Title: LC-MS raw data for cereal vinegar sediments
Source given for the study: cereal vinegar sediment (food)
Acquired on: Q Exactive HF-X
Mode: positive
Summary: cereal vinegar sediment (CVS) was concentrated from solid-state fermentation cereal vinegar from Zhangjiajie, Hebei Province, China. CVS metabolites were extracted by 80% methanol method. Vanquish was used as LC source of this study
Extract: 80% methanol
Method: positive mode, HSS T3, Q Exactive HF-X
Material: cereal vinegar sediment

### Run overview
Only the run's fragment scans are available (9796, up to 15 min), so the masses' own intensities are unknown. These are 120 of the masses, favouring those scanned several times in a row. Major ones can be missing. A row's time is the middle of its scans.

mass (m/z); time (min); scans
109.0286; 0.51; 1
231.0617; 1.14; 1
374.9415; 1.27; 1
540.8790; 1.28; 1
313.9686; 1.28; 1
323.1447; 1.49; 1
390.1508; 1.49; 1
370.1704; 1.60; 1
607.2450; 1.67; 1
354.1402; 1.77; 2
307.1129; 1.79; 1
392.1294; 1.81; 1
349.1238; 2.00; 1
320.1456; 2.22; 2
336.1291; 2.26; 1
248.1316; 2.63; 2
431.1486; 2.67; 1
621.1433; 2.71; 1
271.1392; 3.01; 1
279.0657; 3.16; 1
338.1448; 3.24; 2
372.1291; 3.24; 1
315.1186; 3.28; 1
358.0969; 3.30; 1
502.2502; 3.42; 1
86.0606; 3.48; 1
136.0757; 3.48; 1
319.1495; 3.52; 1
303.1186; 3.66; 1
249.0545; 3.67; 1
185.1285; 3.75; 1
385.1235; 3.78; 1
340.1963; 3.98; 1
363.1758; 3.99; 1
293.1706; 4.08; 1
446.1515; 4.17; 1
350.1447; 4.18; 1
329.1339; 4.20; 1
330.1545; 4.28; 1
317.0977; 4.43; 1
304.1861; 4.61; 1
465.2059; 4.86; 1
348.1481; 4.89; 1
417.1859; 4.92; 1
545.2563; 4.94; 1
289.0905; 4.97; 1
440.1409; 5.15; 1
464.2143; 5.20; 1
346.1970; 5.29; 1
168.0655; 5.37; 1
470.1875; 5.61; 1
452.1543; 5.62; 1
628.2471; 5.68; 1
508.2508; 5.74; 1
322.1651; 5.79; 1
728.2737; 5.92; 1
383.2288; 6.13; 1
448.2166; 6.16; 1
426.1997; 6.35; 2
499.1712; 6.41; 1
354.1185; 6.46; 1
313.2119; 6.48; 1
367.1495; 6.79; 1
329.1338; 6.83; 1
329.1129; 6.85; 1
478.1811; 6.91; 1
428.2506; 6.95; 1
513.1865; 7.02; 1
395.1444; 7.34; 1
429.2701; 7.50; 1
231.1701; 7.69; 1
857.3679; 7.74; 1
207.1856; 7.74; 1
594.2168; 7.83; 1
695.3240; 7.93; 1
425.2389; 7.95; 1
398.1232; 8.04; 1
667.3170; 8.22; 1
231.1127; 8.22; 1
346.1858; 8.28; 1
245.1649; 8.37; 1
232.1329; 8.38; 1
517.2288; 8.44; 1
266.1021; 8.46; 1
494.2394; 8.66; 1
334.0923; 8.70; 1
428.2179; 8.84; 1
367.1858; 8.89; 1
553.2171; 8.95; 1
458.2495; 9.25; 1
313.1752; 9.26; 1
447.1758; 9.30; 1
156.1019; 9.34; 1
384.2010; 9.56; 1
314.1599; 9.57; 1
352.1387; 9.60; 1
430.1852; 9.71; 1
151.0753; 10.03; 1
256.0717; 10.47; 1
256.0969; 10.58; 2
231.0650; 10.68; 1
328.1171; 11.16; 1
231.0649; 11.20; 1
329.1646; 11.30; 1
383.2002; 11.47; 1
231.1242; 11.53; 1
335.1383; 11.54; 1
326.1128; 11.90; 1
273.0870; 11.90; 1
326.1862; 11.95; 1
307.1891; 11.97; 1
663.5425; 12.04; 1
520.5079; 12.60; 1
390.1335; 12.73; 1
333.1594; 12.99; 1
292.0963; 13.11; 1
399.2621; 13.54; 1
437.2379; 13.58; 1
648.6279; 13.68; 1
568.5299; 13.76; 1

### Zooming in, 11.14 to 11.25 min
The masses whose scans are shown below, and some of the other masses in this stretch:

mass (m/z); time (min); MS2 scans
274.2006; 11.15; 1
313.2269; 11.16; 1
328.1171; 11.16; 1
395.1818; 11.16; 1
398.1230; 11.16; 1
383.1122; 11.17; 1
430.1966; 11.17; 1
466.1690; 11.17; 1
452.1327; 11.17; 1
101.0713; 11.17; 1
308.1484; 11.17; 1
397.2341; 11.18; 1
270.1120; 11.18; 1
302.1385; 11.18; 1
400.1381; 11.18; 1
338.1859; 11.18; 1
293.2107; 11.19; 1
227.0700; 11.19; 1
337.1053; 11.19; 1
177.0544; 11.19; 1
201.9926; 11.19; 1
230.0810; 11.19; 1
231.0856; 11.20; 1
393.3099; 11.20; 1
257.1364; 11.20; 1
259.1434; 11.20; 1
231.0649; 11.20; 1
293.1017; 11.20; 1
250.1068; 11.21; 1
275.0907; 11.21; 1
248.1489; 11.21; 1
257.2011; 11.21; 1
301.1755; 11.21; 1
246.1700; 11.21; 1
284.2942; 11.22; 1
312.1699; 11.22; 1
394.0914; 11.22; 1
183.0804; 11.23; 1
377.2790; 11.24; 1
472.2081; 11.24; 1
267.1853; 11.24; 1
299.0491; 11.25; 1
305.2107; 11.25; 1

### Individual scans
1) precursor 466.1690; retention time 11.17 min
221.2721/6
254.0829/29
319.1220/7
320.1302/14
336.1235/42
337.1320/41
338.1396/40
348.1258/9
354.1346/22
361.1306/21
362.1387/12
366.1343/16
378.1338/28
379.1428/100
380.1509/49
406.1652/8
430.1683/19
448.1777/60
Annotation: [M+Na]+ of C21H25N5O6; best candidate, uncertain: Lometrexol, N=c1nc(O)c2c([nH]1)NCC(CCc1ccc(C(=O)NC(CCC(=O)O)C(=O)O)cc1)C2.
Annotated peaks: 379.1428 = C20H19N4O4+ | 361.1306 = C20H17N4O3+ | 337.1320 = C18H17N4O3+ | 254.0829 = C15H12NO3+
Ranked candidates for C21H25N5O6 [M+Na]+: Lometrexol, N=c1nc(O)c2c([nH]1)NCC(CCc1ccc(C(=O)NC(CCC(=O)O)C(=O)O)cc1)C2: 0.62 | other: 0.38

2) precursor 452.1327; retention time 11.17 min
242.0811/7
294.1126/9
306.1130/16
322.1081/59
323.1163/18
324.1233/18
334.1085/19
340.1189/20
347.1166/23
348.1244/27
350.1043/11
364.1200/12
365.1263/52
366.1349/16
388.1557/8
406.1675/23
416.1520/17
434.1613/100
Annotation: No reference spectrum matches. No formula scored well. Mass differences fit C3H2O3 to 366.1349.

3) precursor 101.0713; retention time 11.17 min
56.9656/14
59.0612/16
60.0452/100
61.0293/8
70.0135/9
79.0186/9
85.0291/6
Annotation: Tentative composition C4H9N2O+.
Annotated peaks: 60.0452 = C2H6NO+ | 59.0612 = C2H7N2+

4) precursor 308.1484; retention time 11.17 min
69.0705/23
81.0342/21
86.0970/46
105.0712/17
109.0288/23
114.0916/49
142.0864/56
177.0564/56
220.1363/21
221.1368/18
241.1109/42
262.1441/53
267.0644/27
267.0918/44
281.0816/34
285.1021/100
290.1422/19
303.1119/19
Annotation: Tentative composition C16H22NO5+.
Annotated peaks: 262.1441 = C15H20NO3+ | 241.1109 = C15H15NO2+• | 177.0564 = C10H9O3+ | 142.0864 = C7H12NO2+ | 114.0916 = C6H12NO+ | 109.0288 = C6H5O2+ | 105.0712 = C8H9+ | 86.0970 = C5H12N+ | 81.0342 = C5H5O+ | 69.0705 = C5H9+

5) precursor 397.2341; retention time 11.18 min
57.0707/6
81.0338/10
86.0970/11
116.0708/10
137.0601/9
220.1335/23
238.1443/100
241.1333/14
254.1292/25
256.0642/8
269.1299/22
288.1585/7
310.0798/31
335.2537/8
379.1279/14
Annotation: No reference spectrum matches. No formula scored well. By mass alone: 116.0708 C5H10NO2+, 86.0970 C5H12N+, 81.0338 C5H5O+, 57.0707 C4H9+.

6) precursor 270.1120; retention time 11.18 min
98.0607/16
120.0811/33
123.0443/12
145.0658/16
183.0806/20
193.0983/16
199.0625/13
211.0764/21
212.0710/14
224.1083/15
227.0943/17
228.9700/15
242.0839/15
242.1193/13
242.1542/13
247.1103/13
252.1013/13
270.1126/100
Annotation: Tentative composition C16H16NO3+.
Annotated peaks: 270.1126 = precursor | 242.1193 = C15H16NO2+ | 227.0943 = C14H13NO2+• | 224.1083 = C15H14NO+ | 212.0710 = C13H10NO2+ | 211.0764 = C14H11O2+ | 183.0806 = C13H11O+ | 145.0658 = C10H9O+ | 123.0443 = C7H7O2+ | 120.0811 = C8H10N+ | 98.0607 = C5H8NO+

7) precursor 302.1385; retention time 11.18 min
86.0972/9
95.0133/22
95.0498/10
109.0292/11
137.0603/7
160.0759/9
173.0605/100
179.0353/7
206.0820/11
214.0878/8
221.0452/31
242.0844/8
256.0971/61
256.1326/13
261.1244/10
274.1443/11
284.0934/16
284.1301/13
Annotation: Ion C17H20NO4+, likely [M+H]+ of C17H19NO4; structure open.
Annotated peaks: 284.1301 = C17H18NO3+ | 274.1443 = C16H20NO3+ | 256.0971 = C15H14NO3+ | 214.0878 = C13H12NO2+ | 206.0820 = C11H12NO3+ | 179.0353 = C9H7O4+ | 173.0605 = C11H9O2+ | 160.0759 = C10H10NO+ | 137.0603 = C8H9O2+ | 109.0292 = C6H5O2+ | 95.0498 = C6H7O+ | 95.0133 = C5H3O2+ | 86.0972 = C5H12N+

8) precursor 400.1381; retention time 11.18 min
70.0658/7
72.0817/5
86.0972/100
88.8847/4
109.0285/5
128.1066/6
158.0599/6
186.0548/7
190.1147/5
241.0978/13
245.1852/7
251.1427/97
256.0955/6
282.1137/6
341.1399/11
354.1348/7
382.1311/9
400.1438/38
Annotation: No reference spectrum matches. No formula scored well. By mass alone: 86.0972 C5H12N+, 70.0658 C4H8N+. Commonly read as 86.0972 (leucine or isoleucine immonium), though other structures fit.

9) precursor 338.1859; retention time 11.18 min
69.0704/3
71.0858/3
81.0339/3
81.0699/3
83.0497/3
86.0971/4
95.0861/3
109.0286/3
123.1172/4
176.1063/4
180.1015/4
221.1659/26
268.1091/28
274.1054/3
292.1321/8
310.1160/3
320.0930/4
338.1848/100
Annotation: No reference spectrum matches. Formula candidates: C20H24N3O2+, score 0.62. If right, neutral C20H23N3O2, [M+H]+. Assuming C20H24N3O2+: assigned ions: 268.1091 C15H14N3O2+, 123.1172 C9H15+, 109.0286 C6H5O2+, 95.0861 C7H11+, 86.0971 C5H12N+, 83.0497 C5H7O+, 81.0699 C6H9+, 81.0339 C5H5O+, 71.0858 C5H11+, 69.0704 C5H9+.

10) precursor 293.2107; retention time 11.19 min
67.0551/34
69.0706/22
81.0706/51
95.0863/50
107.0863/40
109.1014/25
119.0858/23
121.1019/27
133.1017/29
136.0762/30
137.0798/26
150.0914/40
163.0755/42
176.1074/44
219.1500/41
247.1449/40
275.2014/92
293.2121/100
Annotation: Ion formula C18H29O3+; adduct and structure open.
Annotated peaks: 293.2121 = precursor | 275.2014 = C18H27O2+ | 163.0755 = C10H11O2+ | 133.1017 = C10H13+ | 121.1019 = C9H13+ | 119.0858 = C9H11+ | 109.1014 = C8H13+ | 107.0863 = C8H11+ | 95.0863 = C7H11+ | 81.0706 = C6H9+ | 69.0706 = C5H9+ | 67.0551 = C5H7+

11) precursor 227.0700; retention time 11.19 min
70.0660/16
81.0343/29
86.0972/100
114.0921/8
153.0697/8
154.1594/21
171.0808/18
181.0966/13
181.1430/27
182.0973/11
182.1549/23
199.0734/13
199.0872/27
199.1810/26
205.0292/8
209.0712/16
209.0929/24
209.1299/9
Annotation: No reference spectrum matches. No formula scored well. By mass alone: 86.0972 C5H12N+, 81.0343 C5H5O+, 70.0660 C4H8N+. Commonly read as 86.0972 (leucine or isoleucine immonium), 70.0660 (proline immonium), though other structures fit.

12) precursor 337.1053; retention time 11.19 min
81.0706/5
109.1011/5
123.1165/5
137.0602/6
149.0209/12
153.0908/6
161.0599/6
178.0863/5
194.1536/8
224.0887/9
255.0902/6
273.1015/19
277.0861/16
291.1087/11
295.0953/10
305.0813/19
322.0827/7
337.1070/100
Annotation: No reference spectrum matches. No formula scored well. Mass differences fit CH4O to 305.0813, C2H2O to 295.0953, C2H4O2 to 277.0861. By mass alone: 109.1011 C8H13+, 81.0706 C6H9+.

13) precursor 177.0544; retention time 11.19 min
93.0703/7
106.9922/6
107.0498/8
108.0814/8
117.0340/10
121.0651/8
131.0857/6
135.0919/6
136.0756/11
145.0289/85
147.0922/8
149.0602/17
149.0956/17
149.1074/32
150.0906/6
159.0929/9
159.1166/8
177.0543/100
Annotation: Ion C10H9O3+, likely [M+H]+ of C10H8O3; structure open.
Annotated peaks: 177.0543 = precursor | 149.0602 = C9H9O2+ | 145.0289 = C9H5O2+ | 121.0651 = C8H9O+ | 117.0340 = C8H5O+ | 107.0498 = C7H7O+ | 93.0703 = C7H9+

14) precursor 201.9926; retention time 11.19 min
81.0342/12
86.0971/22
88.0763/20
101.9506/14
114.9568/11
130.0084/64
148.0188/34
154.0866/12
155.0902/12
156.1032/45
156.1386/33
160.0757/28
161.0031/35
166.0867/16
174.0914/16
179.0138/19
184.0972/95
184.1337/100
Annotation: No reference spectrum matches. No formula scored well. By mass alone: 81.0342 C5H5O+.

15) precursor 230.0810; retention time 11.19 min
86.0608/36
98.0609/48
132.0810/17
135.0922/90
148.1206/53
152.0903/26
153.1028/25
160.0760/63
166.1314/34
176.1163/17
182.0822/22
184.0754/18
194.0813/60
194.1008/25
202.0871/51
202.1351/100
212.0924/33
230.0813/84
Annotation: Tentative composition C13H12NO3+.

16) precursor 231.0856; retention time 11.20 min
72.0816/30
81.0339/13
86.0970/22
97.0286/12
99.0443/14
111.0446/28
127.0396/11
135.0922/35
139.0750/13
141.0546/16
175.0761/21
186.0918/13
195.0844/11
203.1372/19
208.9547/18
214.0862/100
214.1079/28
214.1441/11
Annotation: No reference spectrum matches. No formula scored well. Mass differences fit C5H8O4 to 99.0443. By mass alone: 135.0922 C8H11N2+, 127.0396 C6H7O3+, 111.0446 C6H7O2+, 99.0443 C5H7O2+, 97.0286 C5H5O2+, 81.0339 C5H5O+, 72.0816 C4H10N+.

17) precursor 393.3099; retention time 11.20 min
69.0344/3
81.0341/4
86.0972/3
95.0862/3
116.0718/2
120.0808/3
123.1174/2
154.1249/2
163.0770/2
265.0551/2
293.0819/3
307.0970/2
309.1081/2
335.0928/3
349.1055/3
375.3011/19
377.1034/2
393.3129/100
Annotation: Tentative composition C23H41N2O3+. A better scan would help confirm this.
Annotated peaks: 393.3129 = precursor | 375.3011 = C23H39N2O2+ | 163.0770 = C10H11O2+ | 123.1174 = C9H15+ | 120.0808 = C8H10N+ | 116.0718 = C5H10NO2+ | 95.0862 = C7H11+ | 86.0972 = C5H12N+ | 81.0341 = C5H5O+ | 69.0344 = C4H5O+

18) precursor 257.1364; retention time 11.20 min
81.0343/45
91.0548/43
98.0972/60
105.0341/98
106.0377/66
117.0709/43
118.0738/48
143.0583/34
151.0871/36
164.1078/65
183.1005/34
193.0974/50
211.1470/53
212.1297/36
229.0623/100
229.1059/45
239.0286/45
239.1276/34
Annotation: Tentative composition C16H18NO2+. The selected precursor is its M+1 isotope peak.

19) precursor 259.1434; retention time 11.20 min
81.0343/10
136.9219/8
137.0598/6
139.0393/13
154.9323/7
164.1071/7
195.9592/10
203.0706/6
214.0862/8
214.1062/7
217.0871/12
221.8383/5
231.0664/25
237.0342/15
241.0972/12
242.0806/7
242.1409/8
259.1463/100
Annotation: Tentative composition C15H19N2O2+. A better scan would help confirm this.

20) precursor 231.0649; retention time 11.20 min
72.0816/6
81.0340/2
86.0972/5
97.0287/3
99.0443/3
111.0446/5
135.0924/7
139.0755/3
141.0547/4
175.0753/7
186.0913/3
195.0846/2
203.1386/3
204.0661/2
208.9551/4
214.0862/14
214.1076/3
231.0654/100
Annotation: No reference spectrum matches. No formula scored well. By mass alone: 111.0446 C6H7O2+, 99.0443 C5H7O2+, 97.0287 C5H5O2+, 86.0972 C5H12N+, 81.0340 C5H5O+, 72.0816 C4H10N+. Commonly read as 86.0972 (leucine or isoleucine immonium), though other structures fit.

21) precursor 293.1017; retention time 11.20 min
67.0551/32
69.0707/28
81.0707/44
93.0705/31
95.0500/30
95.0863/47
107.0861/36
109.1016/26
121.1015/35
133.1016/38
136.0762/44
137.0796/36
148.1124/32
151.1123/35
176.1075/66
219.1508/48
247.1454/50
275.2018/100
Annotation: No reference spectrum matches. No formula scored well. By mass alone: 151.1123 C10H15O+, 136.0762 C8H10NO+, 133.1016 C10H13+, 121.1015 C9H13+, 109.1016 C8H13+, 107.0861 C8H11+, 95.0863 C7H11+, 95.0500 C6H7O+, 93.0705 C7H9+, 81.0707 C6H9+, 69.0707 C5H9+, 67.0551 C5H7+. Commonly read as 136.0762 (tyrosine immonium), though other structures fit.

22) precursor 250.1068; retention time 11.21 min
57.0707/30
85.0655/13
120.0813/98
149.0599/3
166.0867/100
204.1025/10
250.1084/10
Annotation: Ion C13H16NO4+, likely [M+H]+ of C13H15NO4; structure open. Likely class: Carboxylic acids and derivatives.
Annotated peaks: 250.1084 = precursor | 204.1025 = C12H14NO2+ | 166.0867 = C9H12NO2+ | 120.0813 = C8H10N+ | 85.0655 = C5H9O+ | 57.0707 = C4H9+

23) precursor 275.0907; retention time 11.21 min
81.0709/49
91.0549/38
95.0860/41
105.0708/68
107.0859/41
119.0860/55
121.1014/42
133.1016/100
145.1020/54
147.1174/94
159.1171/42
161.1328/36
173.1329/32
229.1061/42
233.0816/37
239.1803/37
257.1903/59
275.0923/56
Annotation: Tentative composition C15H15O5+. A better scan would help confirm this.

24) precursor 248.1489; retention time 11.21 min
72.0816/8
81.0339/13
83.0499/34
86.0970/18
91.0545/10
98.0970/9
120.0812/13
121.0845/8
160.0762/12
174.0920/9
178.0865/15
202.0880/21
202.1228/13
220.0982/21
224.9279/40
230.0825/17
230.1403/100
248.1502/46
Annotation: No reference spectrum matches. No formula scored well. Mass differences fit H2O to 230.1403, C6H10O5 to 86.0970. By mass alone: 120.0812 C8H10N+, 98.0970 C6H12N+, 91.0545 C7H7+, 86.0970 C5H12N+, 83.0499 C5H7O+, 72.0816 C4H10N+. Commonly read as 86.0970 (leucine or isoleucine immonium), though other structures fit.

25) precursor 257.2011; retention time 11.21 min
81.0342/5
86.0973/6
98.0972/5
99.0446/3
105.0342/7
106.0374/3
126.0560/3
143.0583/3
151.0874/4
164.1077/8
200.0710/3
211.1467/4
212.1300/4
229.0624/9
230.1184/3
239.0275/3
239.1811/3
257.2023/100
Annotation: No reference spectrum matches. No formula scored well. By mass alone: 98.0972 C6H12N+, 86.0973 C5H12N+. Commonly read as 86.0973 (leucine or isoleucine immonium), though other structures fit.

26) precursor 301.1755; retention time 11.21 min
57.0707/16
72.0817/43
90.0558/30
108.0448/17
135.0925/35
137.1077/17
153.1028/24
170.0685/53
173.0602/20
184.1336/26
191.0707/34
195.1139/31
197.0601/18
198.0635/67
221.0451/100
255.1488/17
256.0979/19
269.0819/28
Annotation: Tentative composition C14H25N2O5+. This spectrum alone may not be enough to confirm it.
Annotated peaks: 198.0635 = C8H10N2O4+• | 195.1139 = C10H15N2O2+ | 191.0707 = C11H11O3+ | 184.1336 = C10H18NO2+ | 173.0602 = C11H9O2+ | 170.0685 = C7H10N2O3+• | 153.1028 = C8H13N2O+ | 137.1077 = C8H13N2+ | 135.0925 = C8H11N2+ | 108.0448 = C6H6NO+ | 90.0558 = C3H8NO2+ | 72.0817 = C4H10N+ | 57.0707 = C4H9+

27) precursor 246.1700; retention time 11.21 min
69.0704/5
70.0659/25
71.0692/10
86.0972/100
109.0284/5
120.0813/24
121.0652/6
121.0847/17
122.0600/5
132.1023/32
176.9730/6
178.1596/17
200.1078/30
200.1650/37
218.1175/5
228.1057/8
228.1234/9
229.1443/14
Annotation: Ion formula C12H24NO4+; adduct and structure open.
Annotated peaks: 229.1443 = C12H21O4+ | 200.1650 = C11H22NO2+ | 132.1023 = C6H14NO2+ | 122.0600 = C7H8NO+ | 121.0652 = C8H9O+ | 120.0813 = C8H10N+ | 109.0284 = C6H5O2+ | 86.0972 = C5H12N+ | 70.0659 = C4H8N+ | 69.0704 = C5H9+

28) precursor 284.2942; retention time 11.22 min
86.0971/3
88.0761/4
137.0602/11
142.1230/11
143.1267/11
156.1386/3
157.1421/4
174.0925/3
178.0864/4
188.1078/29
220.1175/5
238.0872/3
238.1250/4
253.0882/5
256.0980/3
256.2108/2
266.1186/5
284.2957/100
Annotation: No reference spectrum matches. No formula scored well. By mass alone: 156.1386 C9H18NO+, 142.1230 C8H16NO+, 88.0761 C4H10NO+, 86.0971 C5H12N+.

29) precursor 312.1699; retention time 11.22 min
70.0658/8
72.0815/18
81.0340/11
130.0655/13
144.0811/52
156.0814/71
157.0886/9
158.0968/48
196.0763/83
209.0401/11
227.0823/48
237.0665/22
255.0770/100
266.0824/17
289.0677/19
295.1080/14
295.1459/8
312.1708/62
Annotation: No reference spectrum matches. No formula scored well. By mass alone: 158.0968 C11H12N+, 156.0814 C11H10N+, 144.0811 C10H10N+, 130.0655 C9H8N+, 81.0340 C5H5O+, 72.0815 C4H10N+, 70.0658 C4H8N+.

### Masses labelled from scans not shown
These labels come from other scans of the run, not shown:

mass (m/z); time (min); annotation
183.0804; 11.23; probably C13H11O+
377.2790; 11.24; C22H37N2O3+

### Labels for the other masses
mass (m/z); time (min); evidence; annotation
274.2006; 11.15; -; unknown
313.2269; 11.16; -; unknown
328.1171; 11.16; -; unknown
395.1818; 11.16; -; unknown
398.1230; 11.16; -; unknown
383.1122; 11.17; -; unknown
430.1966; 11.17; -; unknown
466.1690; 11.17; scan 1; tentatively Lometrexol, C21H25N5O6 [M+Na]+
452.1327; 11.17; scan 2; unknown
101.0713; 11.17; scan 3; tentatively C4H9N2O+
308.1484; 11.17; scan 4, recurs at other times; tentatively C16H22NO5+ (perhaps background, or a peak's tail)
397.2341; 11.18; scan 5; unknown
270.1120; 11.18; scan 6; tentatively C16H16NO3+
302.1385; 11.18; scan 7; probably C17H19NO4 [M+H]+
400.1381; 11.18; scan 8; unknown
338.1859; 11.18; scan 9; unknown
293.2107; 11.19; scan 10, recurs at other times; C18H29O3+ (perhaps background, or a peak's tail)
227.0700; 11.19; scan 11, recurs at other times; unknown (perhaps background, or a peak's tail)
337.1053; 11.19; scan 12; unknown
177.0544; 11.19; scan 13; probably C10H8O3 [M+H]+
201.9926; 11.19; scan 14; unknown
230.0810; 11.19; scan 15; tentatively C13H12NO3+
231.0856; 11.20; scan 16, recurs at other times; unknown (perhaps background, or a peak's tail)
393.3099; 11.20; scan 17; tentatively C23H41N2O3+
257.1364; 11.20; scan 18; perhaps an isotope peak of C16H18NO2+
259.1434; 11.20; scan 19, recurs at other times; tentatively C15H19N2O2+ (perhaps background, or a peak's tail)
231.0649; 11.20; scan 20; unknown
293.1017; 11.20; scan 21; unknown
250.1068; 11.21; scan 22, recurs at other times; probably C13H15NO4 [M+H]+ (perhaps background, or a peak's tail)
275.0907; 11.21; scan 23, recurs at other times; tentatively C15H15O5+ (perhaps background, or a peak's tail)
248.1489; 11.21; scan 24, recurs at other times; unknown (perhaps background, or a peak's tail)
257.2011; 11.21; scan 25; unknown
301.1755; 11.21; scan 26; tentatively C14H25N2O5+
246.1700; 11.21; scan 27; C12H24NO4+
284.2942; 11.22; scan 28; unknown
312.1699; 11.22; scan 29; unknown
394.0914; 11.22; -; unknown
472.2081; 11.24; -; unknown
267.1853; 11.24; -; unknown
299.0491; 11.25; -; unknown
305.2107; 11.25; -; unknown